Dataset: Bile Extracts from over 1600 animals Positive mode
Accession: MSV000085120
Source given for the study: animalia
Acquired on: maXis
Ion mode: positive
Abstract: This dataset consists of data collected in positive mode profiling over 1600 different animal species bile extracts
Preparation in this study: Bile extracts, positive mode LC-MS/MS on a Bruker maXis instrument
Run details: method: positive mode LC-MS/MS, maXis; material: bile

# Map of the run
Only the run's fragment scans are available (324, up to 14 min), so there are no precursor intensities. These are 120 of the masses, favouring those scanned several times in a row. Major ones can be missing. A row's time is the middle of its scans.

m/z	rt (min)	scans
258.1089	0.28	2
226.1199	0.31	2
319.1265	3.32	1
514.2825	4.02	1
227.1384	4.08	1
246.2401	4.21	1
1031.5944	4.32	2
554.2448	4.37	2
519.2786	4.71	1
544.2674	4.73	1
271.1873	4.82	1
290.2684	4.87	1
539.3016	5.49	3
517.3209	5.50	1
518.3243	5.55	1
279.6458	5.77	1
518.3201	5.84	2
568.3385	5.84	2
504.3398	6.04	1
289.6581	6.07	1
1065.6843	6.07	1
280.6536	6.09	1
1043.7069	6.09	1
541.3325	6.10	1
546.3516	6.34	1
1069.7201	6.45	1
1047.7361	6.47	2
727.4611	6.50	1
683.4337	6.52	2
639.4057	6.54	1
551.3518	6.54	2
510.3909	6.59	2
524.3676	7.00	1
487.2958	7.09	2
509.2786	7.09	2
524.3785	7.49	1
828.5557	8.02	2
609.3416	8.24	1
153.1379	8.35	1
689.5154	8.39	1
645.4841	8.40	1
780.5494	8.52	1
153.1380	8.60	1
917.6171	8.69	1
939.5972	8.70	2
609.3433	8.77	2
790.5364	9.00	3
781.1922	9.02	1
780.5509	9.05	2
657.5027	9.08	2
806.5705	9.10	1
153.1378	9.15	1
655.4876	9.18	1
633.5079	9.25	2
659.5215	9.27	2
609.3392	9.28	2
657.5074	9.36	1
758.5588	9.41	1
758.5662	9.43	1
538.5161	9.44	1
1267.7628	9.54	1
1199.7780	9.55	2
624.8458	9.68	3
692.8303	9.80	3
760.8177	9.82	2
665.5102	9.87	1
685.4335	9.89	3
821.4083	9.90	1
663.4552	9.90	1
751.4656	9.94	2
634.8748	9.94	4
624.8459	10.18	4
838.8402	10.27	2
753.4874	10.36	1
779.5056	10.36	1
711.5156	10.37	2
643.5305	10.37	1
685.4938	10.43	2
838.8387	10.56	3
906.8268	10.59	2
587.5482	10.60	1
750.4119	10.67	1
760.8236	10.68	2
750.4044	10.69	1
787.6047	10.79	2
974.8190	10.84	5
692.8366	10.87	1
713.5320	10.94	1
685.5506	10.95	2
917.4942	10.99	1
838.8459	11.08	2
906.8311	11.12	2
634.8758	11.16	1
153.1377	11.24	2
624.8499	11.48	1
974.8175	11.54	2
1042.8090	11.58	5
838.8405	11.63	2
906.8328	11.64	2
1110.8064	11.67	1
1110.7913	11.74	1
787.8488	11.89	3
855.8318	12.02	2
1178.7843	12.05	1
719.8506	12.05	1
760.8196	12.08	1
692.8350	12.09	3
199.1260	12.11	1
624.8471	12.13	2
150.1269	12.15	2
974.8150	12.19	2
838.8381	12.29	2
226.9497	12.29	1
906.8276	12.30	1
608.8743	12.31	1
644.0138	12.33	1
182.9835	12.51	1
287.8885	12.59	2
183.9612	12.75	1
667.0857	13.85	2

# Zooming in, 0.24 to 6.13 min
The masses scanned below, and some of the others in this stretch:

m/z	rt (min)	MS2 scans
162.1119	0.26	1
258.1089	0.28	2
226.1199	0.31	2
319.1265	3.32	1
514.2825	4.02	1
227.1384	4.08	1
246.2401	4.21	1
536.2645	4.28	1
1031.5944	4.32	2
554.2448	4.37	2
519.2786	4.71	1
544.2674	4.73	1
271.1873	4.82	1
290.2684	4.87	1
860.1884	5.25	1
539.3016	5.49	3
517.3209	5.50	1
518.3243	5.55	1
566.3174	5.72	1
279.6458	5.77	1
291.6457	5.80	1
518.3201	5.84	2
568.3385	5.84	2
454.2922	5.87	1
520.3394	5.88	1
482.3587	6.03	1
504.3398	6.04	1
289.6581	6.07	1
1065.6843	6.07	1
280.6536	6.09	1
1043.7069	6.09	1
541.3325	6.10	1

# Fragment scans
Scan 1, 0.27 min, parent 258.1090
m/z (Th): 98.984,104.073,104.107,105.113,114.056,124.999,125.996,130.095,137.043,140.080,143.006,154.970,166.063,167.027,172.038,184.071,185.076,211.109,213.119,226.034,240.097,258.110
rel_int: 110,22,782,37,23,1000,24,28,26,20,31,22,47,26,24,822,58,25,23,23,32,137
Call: The ion is C8H21NO6P+. (p = 1.00) Class: Glycerophospholipids.

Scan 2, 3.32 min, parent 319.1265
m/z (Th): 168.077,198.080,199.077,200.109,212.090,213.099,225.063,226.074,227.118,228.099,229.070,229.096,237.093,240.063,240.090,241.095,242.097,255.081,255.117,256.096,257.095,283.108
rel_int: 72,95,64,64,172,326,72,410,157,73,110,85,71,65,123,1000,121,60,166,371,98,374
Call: Ion C16H19N2O5+, likely [M+H]+ of C16H18N2O5; structure open. (p = 0.90).
Ranked candidates for C16H18N2O5 [M+H]+:
- 9% C=CC1=C(C)C(O)(C=C2NC(=O)C(CCC(=O)O)=C2C)NC1=O
- 8% C=CC1=C(C)C(=O)NC1(O)C=C1NC(=O)C(CCC(=O)O)=C1C
- 5% C=CC1=C(C)C(=O)NC1=CC1(O)NC(=O)C(CCC(=O)O)=C1C
- 78% not listed

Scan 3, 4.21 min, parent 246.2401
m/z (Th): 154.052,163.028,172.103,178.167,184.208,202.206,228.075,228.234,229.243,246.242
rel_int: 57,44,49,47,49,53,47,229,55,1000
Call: The ion is C14H32NO2+. A better scan would help confirm this.

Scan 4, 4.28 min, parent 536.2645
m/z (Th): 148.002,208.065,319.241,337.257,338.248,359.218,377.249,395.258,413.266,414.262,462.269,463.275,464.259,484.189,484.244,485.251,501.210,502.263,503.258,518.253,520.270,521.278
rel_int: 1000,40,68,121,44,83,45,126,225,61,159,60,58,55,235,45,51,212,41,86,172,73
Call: Tentatively CC(CCC(=O)NCCS(=O)(=O)O)C1CCC2C3C(O)CC4CC(O)CCC4(C)C3CC(=O)C12C or a related isomer (C26H43NO7S, [M+Na]+). (p = 0.55)

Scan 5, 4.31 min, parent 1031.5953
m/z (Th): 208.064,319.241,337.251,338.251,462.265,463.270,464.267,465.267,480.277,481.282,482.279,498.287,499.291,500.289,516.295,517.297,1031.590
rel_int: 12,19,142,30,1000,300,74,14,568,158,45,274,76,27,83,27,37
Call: The ion is C52H91N2O14S2+. (p = 1.00)

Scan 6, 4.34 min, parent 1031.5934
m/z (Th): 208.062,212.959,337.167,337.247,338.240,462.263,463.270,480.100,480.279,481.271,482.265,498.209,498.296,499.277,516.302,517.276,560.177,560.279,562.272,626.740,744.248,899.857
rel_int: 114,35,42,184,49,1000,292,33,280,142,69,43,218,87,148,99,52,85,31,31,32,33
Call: The ion is C52H91N2O14S2+. A better scan would help confirm this. (p = 0.98).
Ranked candidates for C26H45NO7S [2M+H]+:
- 18% Taurocholic acid, CC(CCC(=O)NCCS(=O)(=O)O)C1CCC2C3C(O)CC4CC(O)CCC4(C)C3CC(O)C12C
- 6% CC(CCC(=O)NCCS(=O)(=O)O)C1C(O)CC2C3C(O)CC4CC(O)CCC4(C)C3CCC21C
- 4% taurohyocholic acid, CC(CCC(=O)NCCS(=O)(=O)O)C1CCC2C3C(O)C(O)C4CC(O)CCC4(C)C3CCC12C
- 72% not listed

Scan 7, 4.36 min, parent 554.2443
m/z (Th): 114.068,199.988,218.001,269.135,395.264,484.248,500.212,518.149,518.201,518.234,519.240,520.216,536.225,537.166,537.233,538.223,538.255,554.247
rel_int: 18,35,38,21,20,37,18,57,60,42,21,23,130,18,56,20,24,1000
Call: Best ion formula, uncertain: C29H36N3O8+. A better scan would help confirm this.

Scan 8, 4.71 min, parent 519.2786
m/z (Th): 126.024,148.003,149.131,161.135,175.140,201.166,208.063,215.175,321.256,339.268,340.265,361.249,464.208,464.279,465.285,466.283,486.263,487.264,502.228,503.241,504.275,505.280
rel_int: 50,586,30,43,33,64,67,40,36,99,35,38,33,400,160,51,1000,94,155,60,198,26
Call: Best ion formula, uncertain: C27H44NaO6S+. Another ion of the same compound would help confirm this. Some main peaks are unassigned, so the spectrum may be mixed.

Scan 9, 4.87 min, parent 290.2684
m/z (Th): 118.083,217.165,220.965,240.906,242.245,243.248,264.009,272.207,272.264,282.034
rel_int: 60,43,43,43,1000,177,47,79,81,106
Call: Best ion formula, uncertain: C16H36NO3+. A better scan would help confirm this. Some main peaks are unassigned, so the spectrum may be mixed.

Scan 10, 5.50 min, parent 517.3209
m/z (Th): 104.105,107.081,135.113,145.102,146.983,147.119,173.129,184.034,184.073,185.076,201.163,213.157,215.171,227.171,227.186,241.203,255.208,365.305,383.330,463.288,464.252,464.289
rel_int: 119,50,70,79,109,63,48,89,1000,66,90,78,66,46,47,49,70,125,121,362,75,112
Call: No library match. Formula: undetermined. Mass differences fit 3 H2O to 463.288. Fragments with one fitting formula: 145.102 C11H13+.

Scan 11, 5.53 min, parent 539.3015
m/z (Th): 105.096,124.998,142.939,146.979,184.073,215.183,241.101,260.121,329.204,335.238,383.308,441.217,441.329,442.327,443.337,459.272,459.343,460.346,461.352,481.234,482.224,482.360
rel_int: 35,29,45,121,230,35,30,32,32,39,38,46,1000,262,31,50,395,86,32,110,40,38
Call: Ion C27H48NaO7S+, likely [M+Na]+ of C27H48O7S; structure open. A better scan would help confirm this. (p = 0.72)

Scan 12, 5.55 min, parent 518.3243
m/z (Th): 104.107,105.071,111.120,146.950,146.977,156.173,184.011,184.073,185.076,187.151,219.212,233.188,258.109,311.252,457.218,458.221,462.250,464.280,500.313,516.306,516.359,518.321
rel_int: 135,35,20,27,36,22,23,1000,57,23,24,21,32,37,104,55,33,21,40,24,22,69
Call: Ion C26H49NO7P+, likely [M+H]+ of C26H48NO7P; structure open. (p = 0.82) Class: Glycerophospholipids.

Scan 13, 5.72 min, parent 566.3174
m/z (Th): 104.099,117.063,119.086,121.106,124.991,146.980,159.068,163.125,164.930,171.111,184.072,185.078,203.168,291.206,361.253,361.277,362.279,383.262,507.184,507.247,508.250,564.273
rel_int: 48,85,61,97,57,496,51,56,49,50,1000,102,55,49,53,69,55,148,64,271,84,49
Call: The ion is C28H50NNaO7P+. (p = 0.97) Class: Glycerophospholipids.

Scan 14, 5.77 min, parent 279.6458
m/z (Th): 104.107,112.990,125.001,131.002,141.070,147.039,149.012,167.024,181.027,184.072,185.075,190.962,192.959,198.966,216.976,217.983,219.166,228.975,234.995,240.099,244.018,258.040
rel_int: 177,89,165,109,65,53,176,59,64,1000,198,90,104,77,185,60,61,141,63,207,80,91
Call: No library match. Formula: undetermined.

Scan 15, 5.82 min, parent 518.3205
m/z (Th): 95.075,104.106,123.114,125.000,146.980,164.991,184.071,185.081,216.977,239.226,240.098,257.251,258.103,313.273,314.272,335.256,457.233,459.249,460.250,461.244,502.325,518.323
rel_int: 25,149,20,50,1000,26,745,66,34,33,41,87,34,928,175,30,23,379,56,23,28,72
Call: Tentatively the lipid LPC 16:0 (C24H50NO7P, [M+Na]+). (p = 0.61)

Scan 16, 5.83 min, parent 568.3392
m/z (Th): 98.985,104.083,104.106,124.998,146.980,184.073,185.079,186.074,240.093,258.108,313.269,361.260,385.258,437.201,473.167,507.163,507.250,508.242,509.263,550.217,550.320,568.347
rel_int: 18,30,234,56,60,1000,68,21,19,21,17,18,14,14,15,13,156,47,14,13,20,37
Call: Likely the lipid LPC 22:6 (C30H50NO7P, [M+H]+). (p = 0.80)

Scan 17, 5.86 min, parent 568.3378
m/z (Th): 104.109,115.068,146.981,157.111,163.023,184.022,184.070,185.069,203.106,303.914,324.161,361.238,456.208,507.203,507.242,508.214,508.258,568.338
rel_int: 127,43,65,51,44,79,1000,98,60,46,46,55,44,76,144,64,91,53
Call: The ion is C30H51NO7P+. A better scan would help confirm this.

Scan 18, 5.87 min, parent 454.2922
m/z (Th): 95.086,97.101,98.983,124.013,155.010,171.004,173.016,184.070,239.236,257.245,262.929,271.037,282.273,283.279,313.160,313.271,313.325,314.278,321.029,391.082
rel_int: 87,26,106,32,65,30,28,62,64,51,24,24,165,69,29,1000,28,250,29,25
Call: The ion is C21H45NO7P+. (p = 1.00)

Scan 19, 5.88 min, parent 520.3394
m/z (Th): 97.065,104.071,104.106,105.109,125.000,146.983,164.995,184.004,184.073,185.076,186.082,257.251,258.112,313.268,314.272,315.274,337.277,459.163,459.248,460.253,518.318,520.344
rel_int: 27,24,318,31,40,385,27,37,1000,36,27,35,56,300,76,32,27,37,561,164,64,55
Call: Tentatively the lipid LPC 18:2 (C26H50NO7P, [M+H]+). (p = 0.53)

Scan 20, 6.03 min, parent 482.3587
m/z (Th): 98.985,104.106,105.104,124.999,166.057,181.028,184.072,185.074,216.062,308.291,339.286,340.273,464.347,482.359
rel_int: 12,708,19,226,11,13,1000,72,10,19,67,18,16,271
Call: Likely the lipid LPC O-16:0 (C24H52NO6P, [M+H]+). (p = 0.88)

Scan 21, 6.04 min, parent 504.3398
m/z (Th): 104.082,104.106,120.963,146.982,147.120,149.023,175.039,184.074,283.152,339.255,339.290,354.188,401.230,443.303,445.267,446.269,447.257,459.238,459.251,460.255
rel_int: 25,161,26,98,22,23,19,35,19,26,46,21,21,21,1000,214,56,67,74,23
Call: Elutes with scan 20, and together they fit one molecule, C24H52NO6P, as [M+H]+ there and [M+Na]+ here. That would make the ion C24H52NNaO6P+.

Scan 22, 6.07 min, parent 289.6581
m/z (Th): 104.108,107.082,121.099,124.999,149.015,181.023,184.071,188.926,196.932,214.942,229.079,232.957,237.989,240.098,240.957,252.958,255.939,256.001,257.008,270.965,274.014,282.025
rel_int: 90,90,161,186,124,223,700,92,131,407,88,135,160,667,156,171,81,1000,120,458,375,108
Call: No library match. Formula: undetermined.

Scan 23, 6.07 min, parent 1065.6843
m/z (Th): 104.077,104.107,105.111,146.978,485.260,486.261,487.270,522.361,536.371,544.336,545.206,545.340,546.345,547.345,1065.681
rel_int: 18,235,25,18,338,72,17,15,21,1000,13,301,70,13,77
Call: The ion is C52H104N2NaO14P2+. Some main peaks are unassigned, so the spectrum may be mixed.

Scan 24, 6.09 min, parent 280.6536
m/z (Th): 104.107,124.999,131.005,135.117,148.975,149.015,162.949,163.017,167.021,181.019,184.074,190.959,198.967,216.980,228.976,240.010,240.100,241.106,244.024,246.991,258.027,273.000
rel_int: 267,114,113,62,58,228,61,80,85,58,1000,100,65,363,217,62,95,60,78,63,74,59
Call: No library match. Formula: undetermined.

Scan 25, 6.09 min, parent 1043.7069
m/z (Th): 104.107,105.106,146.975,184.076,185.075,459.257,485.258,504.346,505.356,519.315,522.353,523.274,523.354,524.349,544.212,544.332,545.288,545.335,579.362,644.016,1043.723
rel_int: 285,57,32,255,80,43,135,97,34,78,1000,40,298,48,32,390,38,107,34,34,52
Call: The ion is C52H105N2O14P2+. Some main peaks are unassigned, so the spectrum may be mixed.

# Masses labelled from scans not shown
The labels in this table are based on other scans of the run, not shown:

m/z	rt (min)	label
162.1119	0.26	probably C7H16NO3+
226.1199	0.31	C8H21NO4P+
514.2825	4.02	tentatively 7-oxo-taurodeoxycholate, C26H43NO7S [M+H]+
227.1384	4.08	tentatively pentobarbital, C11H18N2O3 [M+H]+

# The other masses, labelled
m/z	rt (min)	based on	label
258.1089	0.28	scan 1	C8H21NO6P+
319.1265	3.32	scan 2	probably C16H18N2O5 [M+H]+
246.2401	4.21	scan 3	probably C14H32NO2+
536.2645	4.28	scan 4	tentatively CC(CCC(=O)NCCS(=O)(=O)O)C1CCC2C3C(O)CC4CC(O)CCC4(C)C3CC(=O)C12C or an isomer, C26H43NO7S [M+Na]+
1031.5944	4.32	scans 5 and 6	C52H91N2O14S2+
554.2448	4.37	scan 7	tentatively C29H36N3O8+
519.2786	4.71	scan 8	tentatively C27H44NaO6S+ (the spectrum may be mixed)
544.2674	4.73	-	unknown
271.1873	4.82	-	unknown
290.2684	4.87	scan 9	tentatively C16H36NO3+ (the spectrum may be mixed)
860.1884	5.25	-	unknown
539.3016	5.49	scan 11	probably C27H48O7S [M+Na]+
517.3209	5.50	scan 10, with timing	probably [M+H]+ of the molecule that gives 539.3016 (C27H48O7S)
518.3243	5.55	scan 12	probably C26H48NO7P [M+H]+
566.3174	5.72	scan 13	C28H50NNaO7P+
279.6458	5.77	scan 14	unknown
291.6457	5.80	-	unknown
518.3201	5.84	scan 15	tentatively LPC 16:0, C24H50NO7P [M+Na]+
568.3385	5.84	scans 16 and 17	likely LPC 22:6, C30H50NO7P [M+H]+
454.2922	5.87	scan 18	C21H45NO7P+
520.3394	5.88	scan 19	tentatively LPC 18:2, C26H50NO7P [M+H]+
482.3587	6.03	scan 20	likely LPC O-16:0, C24H52NO6P [M+H]+
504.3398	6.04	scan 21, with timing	probably [M+Na]+ of the molecule that gives 482.3587 (likely LPC O-16:0)
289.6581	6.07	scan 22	unknown
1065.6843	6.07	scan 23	probably C52H104N2NaO14P2+ (the spectrum may be mixed)
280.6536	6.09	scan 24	unknown
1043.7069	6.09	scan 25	probably C52H105N2O14P2+ (the spectrum may be mixed)
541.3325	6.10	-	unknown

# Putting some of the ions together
- At 5.49 min, 2 masses probably come from one molecule, C27H48O7S: 539.3016 [M+Na]+ and 517.3209 [M+H]+.
- At 6.03 min, 2 masses probably come from one molecule, likely LPC O-16:0 (C24H52NO6P): 482.3587 [M+H]+ and 504.3398 [M+Na]+.